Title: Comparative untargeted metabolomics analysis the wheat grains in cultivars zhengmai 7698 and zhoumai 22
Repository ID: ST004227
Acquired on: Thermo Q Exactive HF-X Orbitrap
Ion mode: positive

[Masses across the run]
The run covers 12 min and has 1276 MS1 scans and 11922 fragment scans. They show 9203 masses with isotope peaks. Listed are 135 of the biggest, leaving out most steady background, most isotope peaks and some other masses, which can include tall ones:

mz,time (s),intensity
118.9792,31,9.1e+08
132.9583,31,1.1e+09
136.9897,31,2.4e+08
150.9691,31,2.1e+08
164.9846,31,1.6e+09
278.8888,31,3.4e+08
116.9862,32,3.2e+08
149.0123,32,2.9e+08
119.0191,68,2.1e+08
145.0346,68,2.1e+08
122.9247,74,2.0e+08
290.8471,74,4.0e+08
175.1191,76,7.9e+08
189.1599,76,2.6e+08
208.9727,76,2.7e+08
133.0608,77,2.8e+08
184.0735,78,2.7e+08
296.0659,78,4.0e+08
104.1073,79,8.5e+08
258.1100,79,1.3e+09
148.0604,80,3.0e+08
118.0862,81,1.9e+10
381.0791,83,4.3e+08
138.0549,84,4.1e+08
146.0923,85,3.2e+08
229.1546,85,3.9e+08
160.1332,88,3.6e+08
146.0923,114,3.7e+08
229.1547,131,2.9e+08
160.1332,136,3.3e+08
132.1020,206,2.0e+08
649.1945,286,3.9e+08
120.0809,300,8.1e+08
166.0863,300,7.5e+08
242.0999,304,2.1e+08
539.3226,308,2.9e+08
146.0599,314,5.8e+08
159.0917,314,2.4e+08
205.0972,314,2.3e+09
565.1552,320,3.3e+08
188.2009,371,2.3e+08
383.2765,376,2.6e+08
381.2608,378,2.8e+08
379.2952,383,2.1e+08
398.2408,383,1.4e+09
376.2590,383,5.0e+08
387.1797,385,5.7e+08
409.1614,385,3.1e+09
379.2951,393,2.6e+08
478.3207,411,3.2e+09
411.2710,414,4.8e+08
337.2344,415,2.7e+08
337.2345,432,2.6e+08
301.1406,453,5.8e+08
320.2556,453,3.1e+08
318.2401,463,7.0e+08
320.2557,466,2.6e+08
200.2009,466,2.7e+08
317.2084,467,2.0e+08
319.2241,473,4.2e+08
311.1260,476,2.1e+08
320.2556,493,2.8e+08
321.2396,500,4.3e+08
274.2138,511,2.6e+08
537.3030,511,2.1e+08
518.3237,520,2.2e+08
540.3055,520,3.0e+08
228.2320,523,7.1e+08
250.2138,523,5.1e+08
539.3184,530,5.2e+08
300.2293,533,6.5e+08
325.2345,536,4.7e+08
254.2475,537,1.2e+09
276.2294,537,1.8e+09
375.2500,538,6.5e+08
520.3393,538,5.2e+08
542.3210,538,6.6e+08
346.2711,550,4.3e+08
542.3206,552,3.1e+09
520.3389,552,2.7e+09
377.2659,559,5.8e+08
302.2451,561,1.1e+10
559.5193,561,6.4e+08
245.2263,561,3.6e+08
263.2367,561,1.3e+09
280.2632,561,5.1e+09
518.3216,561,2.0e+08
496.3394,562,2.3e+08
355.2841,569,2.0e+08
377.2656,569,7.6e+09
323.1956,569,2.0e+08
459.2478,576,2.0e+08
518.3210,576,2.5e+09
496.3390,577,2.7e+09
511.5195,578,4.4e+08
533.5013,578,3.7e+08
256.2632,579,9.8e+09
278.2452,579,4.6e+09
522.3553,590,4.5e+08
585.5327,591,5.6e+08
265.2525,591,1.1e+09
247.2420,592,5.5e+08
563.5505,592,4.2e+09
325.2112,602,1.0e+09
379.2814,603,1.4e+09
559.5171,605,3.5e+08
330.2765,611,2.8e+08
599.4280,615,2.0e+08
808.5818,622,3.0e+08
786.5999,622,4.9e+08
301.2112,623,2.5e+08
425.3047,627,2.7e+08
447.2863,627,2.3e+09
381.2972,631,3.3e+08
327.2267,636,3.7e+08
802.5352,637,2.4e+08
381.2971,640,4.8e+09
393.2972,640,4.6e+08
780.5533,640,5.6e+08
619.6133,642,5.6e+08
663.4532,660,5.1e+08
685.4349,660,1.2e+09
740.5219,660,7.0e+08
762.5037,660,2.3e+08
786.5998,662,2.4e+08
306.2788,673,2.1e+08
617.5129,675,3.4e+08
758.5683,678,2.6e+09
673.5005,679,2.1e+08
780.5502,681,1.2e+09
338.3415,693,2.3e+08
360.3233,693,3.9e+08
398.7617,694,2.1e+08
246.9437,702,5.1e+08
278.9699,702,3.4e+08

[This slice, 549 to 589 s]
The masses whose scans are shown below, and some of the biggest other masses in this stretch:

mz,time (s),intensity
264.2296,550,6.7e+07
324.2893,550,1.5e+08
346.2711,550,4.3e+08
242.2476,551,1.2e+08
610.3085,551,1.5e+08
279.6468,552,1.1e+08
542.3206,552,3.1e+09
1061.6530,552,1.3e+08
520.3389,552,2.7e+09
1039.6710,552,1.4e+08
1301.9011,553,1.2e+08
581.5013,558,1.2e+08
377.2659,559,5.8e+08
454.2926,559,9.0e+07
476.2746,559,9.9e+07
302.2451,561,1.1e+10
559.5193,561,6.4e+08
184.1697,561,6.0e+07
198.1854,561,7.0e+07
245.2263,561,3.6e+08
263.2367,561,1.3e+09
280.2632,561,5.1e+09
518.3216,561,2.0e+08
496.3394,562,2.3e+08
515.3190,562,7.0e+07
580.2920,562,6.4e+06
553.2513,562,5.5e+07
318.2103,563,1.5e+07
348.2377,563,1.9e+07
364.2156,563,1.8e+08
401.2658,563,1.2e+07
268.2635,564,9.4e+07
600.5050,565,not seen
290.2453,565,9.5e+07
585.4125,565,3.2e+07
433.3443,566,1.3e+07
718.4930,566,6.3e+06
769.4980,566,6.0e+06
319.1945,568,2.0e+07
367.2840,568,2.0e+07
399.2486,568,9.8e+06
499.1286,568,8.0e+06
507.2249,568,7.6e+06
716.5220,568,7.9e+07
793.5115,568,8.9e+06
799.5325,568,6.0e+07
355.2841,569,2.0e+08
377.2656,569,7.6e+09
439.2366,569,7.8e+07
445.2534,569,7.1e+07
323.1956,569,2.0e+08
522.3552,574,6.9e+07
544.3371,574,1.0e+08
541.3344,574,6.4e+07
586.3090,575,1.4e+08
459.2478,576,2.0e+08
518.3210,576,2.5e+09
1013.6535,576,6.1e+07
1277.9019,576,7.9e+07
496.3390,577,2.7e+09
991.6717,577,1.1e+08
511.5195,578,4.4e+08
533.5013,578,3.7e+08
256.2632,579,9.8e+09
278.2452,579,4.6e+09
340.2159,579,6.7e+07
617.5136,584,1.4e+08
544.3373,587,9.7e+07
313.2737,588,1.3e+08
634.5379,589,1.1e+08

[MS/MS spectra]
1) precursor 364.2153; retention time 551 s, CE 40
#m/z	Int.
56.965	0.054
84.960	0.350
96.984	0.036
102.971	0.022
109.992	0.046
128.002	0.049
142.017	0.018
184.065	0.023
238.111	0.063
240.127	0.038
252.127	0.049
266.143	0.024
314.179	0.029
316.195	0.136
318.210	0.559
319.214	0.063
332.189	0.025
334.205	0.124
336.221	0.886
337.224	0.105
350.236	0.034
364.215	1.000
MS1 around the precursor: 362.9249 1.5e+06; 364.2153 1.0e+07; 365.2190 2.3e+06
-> Probably not a sample metabolite as such: calcium adduct ion, CaC16H37N2O2Cl+. Confidence 0.59.

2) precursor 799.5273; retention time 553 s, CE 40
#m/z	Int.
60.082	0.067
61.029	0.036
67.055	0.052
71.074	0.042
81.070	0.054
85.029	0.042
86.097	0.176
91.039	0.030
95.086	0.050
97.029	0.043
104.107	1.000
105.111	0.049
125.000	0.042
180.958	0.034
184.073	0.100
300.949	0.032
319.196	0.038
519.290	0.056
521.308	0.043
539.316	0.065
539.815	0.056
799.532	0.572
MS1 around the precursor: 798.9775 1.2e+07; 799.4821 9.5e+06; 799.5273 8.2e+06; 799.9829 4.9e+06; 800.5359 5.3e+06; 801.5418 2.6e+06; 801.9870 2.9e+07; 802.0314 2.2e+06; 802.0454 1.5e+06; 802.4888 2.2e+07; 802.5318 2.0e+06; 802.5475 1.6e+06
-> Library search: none. No formula scored well. Small ions: 104.107 C5H14NO+, 86.097 C5H12N+, 81.070 C6H9+, 67.055 C5H7+, 60.082 C3H10N+. The spectrum may be mixed.

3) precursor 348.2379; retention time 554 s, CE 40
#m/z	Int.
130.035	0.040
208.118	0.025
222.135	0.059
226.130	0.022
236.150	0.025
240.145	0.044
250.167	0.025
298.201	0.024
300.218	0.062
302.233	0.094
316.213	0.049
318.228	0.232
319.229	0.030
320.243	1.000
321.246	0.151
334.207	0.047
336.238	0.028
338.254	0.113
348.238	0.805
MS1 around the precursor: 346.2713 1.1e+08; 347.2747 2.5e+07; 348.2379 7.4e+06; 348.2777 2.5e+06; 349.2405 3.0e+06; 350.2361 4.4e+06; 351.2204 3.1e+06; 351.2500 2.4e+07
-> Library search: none. Tentative formulas, best first: C17H34NO6+, score 0.89. The first would be C17H33NO6 as [M+H]+. If C17H34NO6+: fragments: 320.243 C16H34NO5+, 318.228 C16H32NO5+, 316.213 C16H30NO5+, 302.233 C16H32NO4+, 300.218 C16H30NO4+, 240.145 C9H22NO6+, 222.135 C9H20NO5+. Precursor loses CO to 320.243, CH2O to 318.228.

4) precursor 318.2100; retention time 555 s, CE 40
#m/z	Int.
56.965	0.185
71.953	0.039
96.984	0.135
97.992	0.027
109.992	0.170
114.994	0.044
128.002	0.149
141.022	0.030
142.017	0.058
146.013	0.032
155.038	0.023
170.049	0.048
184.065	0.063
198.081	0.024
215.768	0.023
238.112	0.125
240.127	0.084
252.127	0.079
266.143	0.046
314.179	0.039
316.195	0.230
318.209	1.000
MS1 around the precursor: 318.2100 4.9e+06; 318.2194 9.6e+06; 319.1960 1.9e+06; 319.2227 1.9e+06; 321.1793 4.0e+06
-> Probably not a sample metabolite as such: calcium adduct ion, CaC18H32NO+. Confidence 0.88. The spectrum may be mixed.

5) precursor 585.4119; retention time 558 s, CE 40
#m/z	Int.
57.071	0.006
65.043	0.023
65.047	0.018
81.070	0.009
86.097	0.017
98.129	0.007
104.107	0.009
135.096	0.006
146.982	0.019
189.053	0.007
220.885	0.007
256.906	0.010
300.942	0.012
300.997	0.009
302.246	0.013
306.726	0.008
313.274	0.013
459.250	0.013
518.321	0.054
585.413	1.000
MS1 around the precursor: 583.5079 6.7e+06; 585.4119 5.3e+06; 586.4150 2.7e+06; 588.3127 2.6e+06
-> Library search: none. No formula scored well. Small ions: 104.107 C5H14NO+, 86.097 C5H12N+, 81.070 C6H9+, 57.071 C4H9+.

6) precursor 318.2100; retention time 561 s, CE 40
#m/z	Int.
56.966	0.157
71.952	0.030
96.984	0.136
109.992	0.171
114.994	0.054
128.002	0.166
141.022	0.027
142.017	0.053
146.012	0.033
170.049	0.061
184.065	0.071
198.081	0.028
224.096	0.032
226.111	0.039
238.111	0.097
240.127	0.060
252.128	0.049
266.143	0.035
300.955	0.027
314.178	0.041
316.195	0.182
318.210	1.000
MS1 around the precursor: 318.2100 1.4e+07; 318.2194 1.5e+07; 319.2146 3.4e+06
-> Probably not a sample metabolite as such: calcium adduct ion, CaC18H32NO+. Confidence 0.88. The spectrum may be mixed.

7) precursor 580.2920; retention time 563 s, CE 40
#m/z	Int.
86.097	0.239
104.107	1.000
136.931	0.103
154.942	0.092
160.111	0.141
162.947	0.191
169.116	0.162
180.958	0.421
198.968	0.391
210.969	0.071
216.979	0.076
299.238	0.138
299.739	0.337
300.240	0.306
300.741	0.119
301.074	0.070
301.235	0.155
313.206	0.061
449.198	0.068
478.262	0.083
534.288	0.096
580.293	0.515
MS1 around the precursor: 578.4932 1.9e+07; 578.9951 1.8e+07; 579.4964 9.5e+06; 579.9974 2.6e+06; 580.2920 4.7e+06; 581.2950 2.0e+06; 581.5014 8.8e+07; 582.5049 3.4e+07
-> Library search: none. No formula scored well. Small ions: 104.107 C5H14NO+, 86.097 C5H12N+.

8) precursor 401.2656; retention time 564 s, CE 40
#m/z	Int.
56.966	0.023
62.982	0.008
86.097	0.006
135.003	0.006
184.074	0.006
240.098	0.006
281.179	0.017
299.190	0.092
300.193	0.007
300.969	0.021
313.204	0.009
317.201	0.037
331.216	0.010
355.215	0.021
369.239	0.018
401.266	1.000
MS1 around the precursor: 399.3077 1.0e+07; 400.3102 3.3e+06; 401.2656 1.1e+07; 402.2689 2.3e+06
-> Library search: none. Tentative formulas, best first: C20H37N2O6+, score 0.12. Small ions: 86.097 C5H12N+.

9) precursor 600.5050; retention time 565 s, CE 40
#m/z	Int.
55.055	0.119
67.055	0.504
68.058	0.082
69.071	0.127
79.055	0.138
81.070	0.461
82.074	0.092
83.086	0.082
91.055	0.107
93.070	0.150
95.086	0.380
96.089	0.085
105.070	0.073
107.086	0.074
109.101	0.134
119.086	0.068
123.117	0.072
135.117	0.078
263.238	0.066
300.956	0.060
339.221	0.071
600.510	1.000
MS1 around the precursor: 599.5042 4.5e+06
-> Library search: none. No formula scored well. Small ions: 135.117 C10H15+, 123.117 C9H15+, 119.086 C9H11+, 109.101 C8H13+, 107.086 C8H11+, 105.070 C8H9+, 95.086 C7H11+, 93.070 C7H9+, 91.055 C7H7+, 83.086 C6H11+, 81.070 C6H9+, 79.055 C6H7+, 69.071 C5H9+, 67.055 C5H7+, 55.055 C4H7+.

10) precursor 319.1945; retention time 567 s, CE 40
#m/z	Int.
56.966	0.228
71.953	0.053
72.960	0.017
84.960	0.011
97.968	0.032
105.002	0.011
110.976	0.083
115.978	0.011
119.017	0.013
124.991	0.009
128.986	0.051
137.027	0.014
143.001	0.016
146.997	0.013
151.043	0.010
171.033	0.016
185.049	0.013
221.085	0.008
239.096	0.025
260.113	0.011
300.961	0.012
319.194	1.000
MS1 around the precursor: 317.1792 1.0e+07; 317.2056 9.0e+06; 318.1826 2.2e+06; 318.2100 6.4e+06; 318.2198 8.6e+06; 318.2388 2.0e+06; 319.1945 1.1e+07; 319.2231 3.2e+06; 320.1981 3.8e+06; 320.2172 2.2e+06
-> Probably not a sample metabolite as such: calcium adduct ion, CaC18H31O2+. Confidence 0.55.

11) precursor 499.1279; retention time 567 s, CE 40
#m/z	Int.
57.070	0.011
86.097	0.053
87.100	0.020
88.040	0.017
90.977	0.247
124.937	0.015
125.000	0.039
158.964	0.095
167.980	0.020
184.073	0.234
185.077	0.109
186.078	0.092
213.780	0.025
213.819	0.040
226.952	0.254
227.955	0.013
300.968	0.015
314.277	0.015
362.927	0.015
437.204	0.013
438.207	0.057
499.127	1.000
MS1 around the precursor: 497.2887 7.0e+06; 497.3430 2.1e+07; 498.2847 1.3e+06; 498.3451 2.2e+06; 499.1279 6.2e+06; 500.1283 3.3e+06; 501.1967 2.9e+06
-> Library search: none. No formula scored well. Small ions: 88.040 C3H6NO2+, 86.097 C5H12N+.

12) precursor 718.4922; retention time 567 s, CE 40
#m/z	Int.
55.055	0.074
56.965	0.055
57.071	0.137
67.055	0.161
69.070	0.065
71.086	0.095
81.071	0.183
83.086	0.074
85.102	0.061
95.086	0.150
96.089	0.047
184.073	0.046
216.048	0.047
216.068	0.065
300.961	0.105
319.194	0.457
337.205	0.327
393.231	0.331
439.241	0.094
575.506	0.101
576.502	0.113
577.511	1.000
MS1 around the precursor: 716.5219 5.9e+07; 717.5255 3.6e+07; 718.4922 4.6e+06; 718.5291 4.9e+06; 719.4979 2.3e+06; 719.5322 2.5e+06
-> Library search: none. No formula scored well. Small ions: 95.086 C7H11+, 85.102 C6H13+, 83.086 C6H11+, 81.071 C6H9+, 71.086 C5H11+, 69.070 C5H9+, 67.055 C5H7+, 57.071 C4H9+, 55.055 C4H7+. The spectrum may be mixed.

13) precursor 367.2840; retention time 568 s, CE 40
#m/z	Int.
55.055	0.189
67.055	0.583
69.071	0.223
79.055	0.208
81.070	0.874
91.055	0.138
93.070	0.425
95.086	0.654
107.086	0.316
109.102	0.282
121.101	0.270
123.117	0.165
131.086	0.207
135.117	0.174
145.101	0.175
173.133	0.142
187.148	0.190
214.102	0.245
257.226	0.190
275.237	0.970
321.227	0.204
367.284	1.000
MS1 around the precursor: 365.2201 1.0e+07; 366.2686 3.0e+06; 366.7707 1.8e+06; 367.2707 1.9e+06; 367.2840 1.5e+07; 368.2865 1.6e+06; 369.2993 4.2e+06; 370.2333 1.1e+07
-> A weak lead: MG 19:3, C22H38O4, [M+H]+. Confidence 0.52.
Peaks:
  367.284 C22H39O4+ precursor
  275.237 C19H31O+ (loss of C3H8O3)
  257.226 C19H29+
  187.148 C14H19+
  173.133 C13H17+
  145.101 C11H13+
  135.117 C10H15+
  131.086 C10H11+
  123.117 C9H15+
  121.101 C9H13+
  109.102 C8H13+
  107.086 C8H11+
  95.086 C7H11+
  93.070 C7H9+
  91.055 C7H7+
  81.070 C6H9+
  79.055 C6H7+
  69.071 C5H9+
  67.055 C5H7+
  55.055 C4H7+

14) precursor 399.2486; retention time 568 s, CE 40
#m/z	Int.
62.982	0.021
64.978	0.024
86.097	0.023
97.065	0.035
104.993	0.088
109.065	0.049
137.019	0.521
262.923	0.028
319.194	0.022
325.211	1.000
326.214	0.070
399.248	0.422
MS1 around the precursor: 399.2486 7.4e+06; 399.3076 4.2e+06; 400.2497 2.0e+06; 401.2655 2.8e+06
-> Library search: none. No formula scored well.

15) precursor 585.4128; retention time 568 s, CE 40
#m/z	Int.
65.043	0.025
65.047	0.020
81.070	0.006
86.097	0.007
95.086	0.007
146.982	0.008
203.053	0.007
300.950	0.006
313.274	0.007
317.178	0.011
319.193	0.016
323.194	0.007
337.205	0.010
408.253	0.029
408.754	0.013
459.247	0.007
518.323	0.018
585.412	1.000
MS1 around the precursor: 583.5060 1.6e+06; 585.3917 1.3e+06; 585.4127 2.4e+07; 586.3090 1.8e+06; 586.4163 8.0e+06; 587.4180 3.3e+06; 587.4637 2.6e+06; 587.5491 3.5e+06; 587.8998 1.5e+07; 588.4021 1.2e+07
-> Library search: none. No formula scored well. Small ions: 95.086 C7H11+, 86.097 C5H12N+, 81.070 C6H9+.

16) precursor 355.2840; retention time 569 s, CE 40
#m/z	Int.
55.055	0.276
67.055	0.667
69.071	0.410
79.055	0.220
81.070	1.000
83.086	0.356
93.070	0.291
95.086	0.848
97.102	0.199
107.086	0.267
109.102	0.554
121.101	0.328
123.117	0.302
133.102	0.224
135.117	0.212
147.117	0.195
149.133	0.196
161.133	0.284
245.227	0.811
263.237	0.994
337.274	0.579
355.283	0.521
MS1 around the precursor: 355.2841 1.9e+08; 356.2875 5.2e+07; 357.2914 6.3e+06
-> [M+H]+ of C21H38O4. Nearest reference: MG 18:2; the fit is partial.
Peaks:
  355.283 C21H39O4+ precursor
  337.274 C21H37O3+ (loss of H2O)
  263.237 C18H31O+ (loss of C3H8O3)
  245.227 C18H29+
  161.133 C12H17+
  149.133 C11H17+
  147.117 C11H15+
  135.117 C10H15+
  133.102 C10H13+
  123.117 C9H15+
  121.101 C9H13+
  109.102 C8H13+
  107.086 C8H11+
  97.102 C7H13+
  95.086 C7H11+
  93.070 C7H9+
  83.086 C6H11+
  81.070 C6H9+
  79.055 C6H7+

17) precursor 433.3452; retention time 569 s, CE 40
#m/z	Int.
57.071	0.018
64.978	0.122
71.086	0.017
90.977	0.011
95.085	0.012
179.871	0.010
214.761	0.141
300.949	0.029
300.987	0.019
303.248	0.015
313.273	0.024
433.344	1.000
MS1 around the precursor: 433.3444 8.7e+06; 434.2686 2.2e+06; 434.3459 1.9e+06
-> Ion formula probably C29H46NaO+. This ion alone may not settle the call.

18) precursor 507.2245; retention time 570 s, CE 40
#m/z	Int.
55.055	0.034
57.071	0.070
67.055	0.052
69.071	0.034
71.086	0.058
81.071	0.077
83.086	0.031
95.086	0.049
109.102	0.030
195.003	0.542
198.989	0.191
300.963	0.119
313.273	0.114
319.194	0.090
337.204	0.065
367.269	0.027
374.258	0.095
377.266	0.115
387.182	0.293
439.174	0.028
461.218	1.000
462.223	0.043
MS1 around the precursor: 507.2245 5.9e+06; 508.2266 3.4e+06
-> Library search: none. No formula scored well. Small ions: 81.071 C6H9+, 71.086 C5H11+, 67.055 C5H7+, 57.071 C4H9+.

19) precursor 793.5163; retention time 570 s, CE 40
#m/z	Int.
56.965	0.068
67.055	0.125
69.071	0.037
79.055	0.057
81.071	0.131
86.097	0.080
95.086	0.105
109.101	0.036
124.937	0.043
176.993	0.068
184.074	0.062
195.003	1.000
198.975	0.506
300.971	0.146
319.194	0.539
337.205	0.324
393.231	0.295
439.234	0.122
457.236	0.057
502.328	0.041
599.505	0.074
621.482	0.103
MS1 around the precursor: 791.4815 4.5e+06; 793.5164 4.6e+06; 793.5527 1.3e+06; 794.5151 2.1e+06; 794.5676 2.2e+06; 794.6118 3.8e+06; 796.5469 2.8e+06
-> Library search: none. No formula scored well. Small ions: 95.086 C7H11+, 86.097 C5H12N+, 81.071 C6H9+, 79.055 C6H7+, 67.055 C5H7+.

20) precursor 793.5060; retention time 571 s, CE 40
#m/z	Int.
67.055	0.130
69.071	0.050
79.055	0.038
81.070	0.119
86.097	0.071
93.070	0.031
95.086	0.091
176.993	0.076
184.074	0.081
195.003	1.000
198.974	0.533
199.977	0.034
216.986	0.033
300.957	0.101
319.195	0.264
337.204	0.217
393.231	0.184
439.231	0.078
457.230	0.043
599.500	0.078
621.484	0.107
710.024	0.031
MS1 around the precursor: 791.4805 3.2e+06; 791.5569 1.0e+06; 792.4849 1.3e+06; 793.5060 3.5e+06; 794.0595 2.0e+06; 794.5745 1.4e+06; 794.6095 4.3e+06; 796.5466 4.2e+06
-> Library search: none. No formula scored well. Small ions: 95.086 C7H11+, 86.097 C5H12N+, 81.070 C6H9+, 69.071 C5H9+, 67.055 C5H7+.

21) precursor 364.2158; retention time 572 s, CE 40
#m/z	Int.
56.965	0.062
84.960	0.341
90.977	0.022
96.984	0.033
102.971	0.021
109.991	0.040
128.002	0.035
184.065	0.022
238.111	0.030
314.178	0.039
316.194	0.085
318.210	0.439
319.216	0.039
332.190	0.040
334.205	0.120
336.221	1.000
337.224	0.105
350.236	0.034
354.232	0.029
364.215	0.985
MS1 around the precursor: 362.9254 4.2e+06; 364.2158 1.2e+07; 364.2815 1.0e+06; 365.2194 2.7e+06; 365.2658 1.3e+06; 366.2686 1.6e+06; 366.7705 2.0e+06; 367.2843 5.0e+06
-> Probably not a sample metabolite as such: calcium adduct ion, CaC16H37N2O2Cl+. Confidence 0.59.

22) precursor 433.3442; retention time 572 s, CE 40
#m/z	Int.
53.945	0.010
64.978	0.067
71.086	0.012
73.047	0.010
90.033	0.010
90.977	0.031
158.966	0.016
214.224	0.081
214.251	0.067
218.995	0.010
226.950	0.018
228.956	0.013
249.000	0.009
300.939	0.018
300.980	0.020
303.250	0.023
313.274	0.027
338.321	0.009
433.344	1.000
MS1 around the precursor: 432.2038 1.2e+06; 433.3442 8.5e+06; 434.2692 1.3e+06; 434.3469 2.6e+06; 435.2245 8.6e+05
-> Ion formula probably C29H46NaO+. This ion alone may not settle the call.

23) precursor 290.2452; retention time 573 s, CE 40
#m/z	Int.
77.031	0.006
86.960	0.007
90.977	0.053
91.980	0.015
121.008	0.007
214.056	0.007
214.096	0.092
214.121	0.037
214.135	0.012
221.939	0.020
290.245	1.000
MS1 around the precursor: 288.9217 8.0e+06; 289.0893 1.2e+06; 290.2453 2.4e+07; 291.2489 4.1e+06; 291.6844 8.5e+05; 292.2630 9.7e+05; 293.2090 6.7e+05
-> Ion formula probably C17H33NNaO+. This ion alone may not settle the call.

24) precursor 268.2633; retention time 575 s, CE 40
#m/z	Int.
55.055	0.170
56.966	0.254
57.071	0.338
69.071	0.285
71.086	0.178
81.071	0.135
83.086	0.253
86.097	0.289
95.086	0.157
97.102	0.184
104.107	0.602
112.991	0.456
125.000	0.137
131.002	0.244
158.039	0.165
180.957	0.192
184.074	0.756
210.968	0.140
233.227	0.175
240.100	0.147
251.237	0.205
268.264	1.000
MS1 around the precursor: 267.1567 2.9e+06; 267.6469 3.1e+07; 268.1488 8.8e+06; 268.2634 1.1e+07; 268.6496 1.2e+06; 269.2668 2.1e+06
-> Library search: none. No formula scored well. Small ions: 104.107 C5H14NO+, 97.102 C7H13+, 95.086 C7H11+, 86.097 C5H12N+, 83.086 C6H11+, 81.071 C6H9+, 71.086 C5H11+, 69.071 C5H9+, 57.071 C4H9+, 55.055 C4H7+. The spectrum may be mixed.

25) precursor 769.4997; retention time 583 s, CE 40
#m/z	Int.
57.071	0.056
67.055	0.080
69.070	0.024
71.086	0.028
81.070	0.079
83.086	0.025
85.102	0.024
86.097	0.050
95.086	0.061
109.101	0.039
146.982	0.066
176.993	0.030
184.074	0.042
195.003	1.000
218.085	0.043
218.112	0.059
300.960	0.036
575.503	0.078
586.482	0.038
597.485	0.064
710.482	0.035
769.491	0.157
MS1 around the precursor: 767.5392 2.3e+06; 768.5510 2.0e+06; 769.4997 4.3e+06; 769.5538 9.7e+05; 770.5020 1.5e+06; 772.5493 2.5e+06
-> Ion C40H75NaO10P+, likely [M+Na]+ of C40H75O10P; structure open. Confidence 0.95.
Peaks:
  597.485 C37H66NaO4+ (loss of C3H9O6P)
  195.003 C3H9NaO6P+
  146.982 C2H5NaO4P+
  95.086 C7H11+
  81.070 C6H9+
  67.055 C5H7+
  57.071 C4H9+

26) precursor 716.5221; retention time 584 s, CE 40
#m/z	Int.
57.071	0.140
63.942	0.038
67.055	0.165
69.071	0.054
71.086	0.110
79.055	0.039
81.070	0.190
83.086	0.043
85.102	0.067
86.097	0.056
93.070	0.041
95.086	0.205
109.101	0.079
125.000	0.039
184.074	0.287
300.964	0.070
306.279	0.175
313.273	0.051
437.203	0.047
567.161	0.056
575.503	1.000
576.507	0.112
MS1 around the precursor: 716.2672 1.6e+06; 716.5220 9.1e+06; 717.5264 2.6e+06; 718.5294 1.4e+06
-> The ion is C39H75NO8P+. Confidence 1.00. Likely class: Glycerophospholipids.
Peaks:
  575.503 C37H67O4+ (loss of C2H8NO4P)
  306.279 C20H36NO+
  184.074 C5H15NO4P+
  109.101 C8H13+
  95.086 C7H11+
  93.070 C7H9+
  86.097 C5H12N+
  85.102 C6H13+
  83.086 C6H11+
  81.070 C6H9+
  71.086 C5H11+
  69.071 C5H9+
  67.055 C5H7+
  57.071 C4H9+

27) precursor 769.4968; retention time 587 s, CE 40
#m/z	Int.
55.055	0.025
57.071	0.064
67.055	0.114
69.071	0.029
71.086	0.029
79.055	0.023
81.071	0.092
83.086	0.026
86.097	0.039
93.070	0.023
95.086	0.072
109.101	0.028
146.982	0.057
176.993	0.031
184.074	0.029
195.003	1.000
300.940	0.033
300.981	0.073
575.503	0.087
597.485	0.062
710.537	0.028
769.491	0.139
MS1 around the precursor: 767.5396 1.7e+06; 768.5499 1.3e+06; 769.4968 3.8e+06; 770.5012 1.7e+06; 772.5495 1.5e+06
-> Ion C40H75NaO10P+, likely [M+Na]+ of C40H75O10P; structure open. Confidence 0.95.
Peaks:
  195.003 C3H9NaO6P+
  146.982 C2H5NaO4P+
  95.086 C7H11+
  81.071 C6H9+
  67.055 C5H7+
  57.071 C4H9+

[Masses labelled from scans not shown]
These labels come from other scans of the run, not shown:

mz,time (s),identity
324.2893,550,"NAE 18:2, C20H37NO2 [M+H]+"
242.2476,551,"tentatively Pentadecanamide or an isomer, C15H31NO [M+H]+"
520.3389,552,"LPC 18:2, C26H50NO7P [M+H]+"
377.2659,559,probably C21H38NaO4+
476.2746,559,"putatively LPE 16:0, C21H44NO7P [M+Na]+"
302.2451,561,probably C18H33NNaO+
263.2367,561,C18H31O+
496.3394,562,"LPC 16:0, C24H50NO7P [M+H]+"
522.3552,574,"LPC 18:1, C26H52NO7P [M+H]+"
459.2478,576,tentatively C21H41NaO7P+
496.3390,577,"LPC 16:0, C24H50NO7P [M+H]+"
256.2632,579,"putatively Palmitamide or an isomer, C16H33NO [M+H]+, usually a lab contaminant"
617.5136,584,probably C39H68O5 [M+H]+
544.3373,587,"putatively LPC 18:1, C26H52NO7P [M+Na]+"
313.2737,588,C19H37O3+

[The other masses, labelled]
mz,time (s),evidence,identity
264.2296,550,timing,probably [M+Na]+ of the molecule that gives 242.2476 (tentatively Pentadecanamide or an isomer)
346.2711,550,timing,probably [M+Na]+ of the molecule that gives 324.2893 (NAE 18:2)
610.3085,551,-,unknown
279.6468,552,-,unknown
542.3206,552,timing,probably [M+Na]+ of the molecule that gives 520.3389 (LPC 18:2)
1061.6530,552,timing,probably [2M+Na]+ of the molecule that gives 520.3389 (LPC 18:2)
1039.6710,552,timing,probably [2M+H]+ of the molecule that gives 520.3389 (LPC 18:2)
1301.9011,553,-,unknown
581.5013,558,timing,probably [2M+Na]+ of the molecule that gives 302.2451 (C18H33NO)
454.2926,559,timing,probably [M+H]+ of the molecule that gives 476.2746 (putatively LPE 16:0)
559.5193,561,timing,probably [2M+H]+ of the molecule that gives 302.2451 (C18H33NO)
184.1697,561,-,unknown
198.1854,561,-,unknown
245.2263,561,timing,probably [M+H-H2O]+ of the molecule that gives 263.2367 (C18H30O)
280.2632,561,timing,probably [M+H]+ of the molecule that gives 302.2451 (C18H33NO)
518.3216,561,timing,probably [M+Na]+ of the molecule that gives 496.3394 (LPC 16:0)
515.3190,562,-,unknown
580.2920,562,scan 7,unknown
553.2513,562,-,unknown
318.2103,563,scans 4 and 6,probably a calcium adduct ion
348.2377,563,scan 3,unknown
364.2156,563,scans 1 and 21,probably a calcium adduct ion
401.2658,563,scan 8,unknown
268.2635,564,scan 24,unknown
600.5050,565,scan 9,unknown
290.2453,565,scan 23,tentatively C17H33NNaO+
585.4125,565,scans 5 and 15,unknown
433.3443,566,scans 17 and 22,tentatively C29H46NaO+
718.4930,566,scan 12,unknown
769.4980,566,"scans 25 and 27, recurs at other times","probably C40H75O10P [M+Na]+ (perhaps background, or a peak's tail)"
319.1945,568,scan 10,probably a calcium adduct ion
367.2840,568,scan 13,"tentatively MG 19:3, C22H38O4 [M+H]+"
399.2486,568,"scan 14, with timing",probably [M+2Na-H]+ of the molecule that gives 355.2841 (tentatively MG 18:2 or an isomer)
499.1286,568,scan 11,unknown
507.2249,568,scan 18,unknown
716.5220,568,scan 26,C39H75NO8P+
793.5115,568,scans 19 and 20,unknown
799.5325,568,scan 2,unknown
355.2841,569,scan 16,"tentatively MG 18:2 or an isomer, C21H38O4 [M+H]+"
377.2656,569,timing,probably [M+Na]+ of the molecule that gives 355.2841 (tentatively MG 18:2 or an isomer)
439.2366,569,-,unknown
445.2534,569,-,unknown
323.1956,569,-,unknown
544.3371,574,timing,probably [M+Na]+ of the molecule that gives 522.3552 (LPC 18:1)
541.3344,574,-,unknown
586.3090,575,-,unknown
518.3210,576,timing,probably [M+Na]+ of the molecule that gives 496.3390 (LPC 16:0)
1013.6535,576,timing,probably [2M+Na]+ of the molecule that gives 496.3390 (LPC 16:0)
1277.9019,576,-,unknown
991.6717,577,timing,probably [2M+H]+ of the molecule that gives 496.3390 (LPC 16:0)
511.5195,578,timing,"probably [2M+H]+ of the molecule that gives 256.2632 (putatively Palmitamide or an isomer), usually a lab contaminant"
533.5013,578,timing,"probably [2M+Na]+ of the molecule that gives 256.2632 (putatively Palmitamide or an isomer), usually a lab contaminant"
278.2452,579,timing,"probably [M+Na]+ of the molecule that gives 256.2632 (putatively Palmitamide or an isomer), usually a lab contaminant"
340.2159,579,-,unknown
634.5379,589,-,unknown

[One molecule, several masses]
- At 550 s, 2 masses probably come from one molecule, NAE 18:2 (C20H37NO2): 324.2893 [M+H]+ and 346.2711 [M+Na]+.
- At 551 s, 2 masses probably come from one molecule, tentatively Pentadecanamide or an isomer (C15H31NO): 242.2476 [M+H]+ and 264.2296 [M+Na]+.
- At 552 s, 4 masses probably come from one molecule, LPC 18:2 (C26H50NO7P): 520.3389 [M+H]+, 542.3206 [M+Na]+, 1039.6710 [2M+H]+ and 1061.6530 [2M+Na]+.
- At 559 s, 2 masses probably come from one molecule, putatively LPE 16:0 (C21H44NO7P): 476.2746 [M+Na]+ and 454.2926 [M+H]+.
- At 561 s, 4 masses probably come from one molecule, C18H33NO: 302.2451 [M+Na]+, 280.2632 [M+H]+, 559.5193 [2M+H]+ and 581.5013 [2M+Na]+.
- At 561 s, 2 masses probably come from one molecule, C18H30O: 263.2367 [M+H]+ and 245.2263 [M+H-H2O]+.
- At 562 s, 2 masses probably come from one molecule, LPC 16:0 (C24H50NO7P): 496.3394 [M+H]+ and 518.3216 [M+Na]+.
- At 569 s, 3 masses probably come from one molecule, tentatively MG 18:2 or an isomer (C21H38O4): 355.2841 [M+H]+, 377.2656 [M+Na]+ and 399.2486 [M+2Na-H]+.
- At 574 s, 2 masses probably come from one molecule, LPC 18:1 (C26H52NO7P): 522.3552 [M+H]+ and 544.3371 [M+Na]+.
- At 577 s, 4 masses probably come from one molecule, LPC 16:0 (C24H50NO7P): 496.3390 [M+H]+, 518.3210 [M+Na]+, 991.6717 [2M+H]+ and 1013.6535 [2M+Na]+.
- At 579 s, 4 masses probably come from one molecule, putatively Palmitamide or an isomer (C16H33NO), usually a lab contaminant: 256.2632 [M+H]+, 278.2452 [M+Na]+, 511.5195 [2M+H]+ and 533.5013 [2M+Na]+.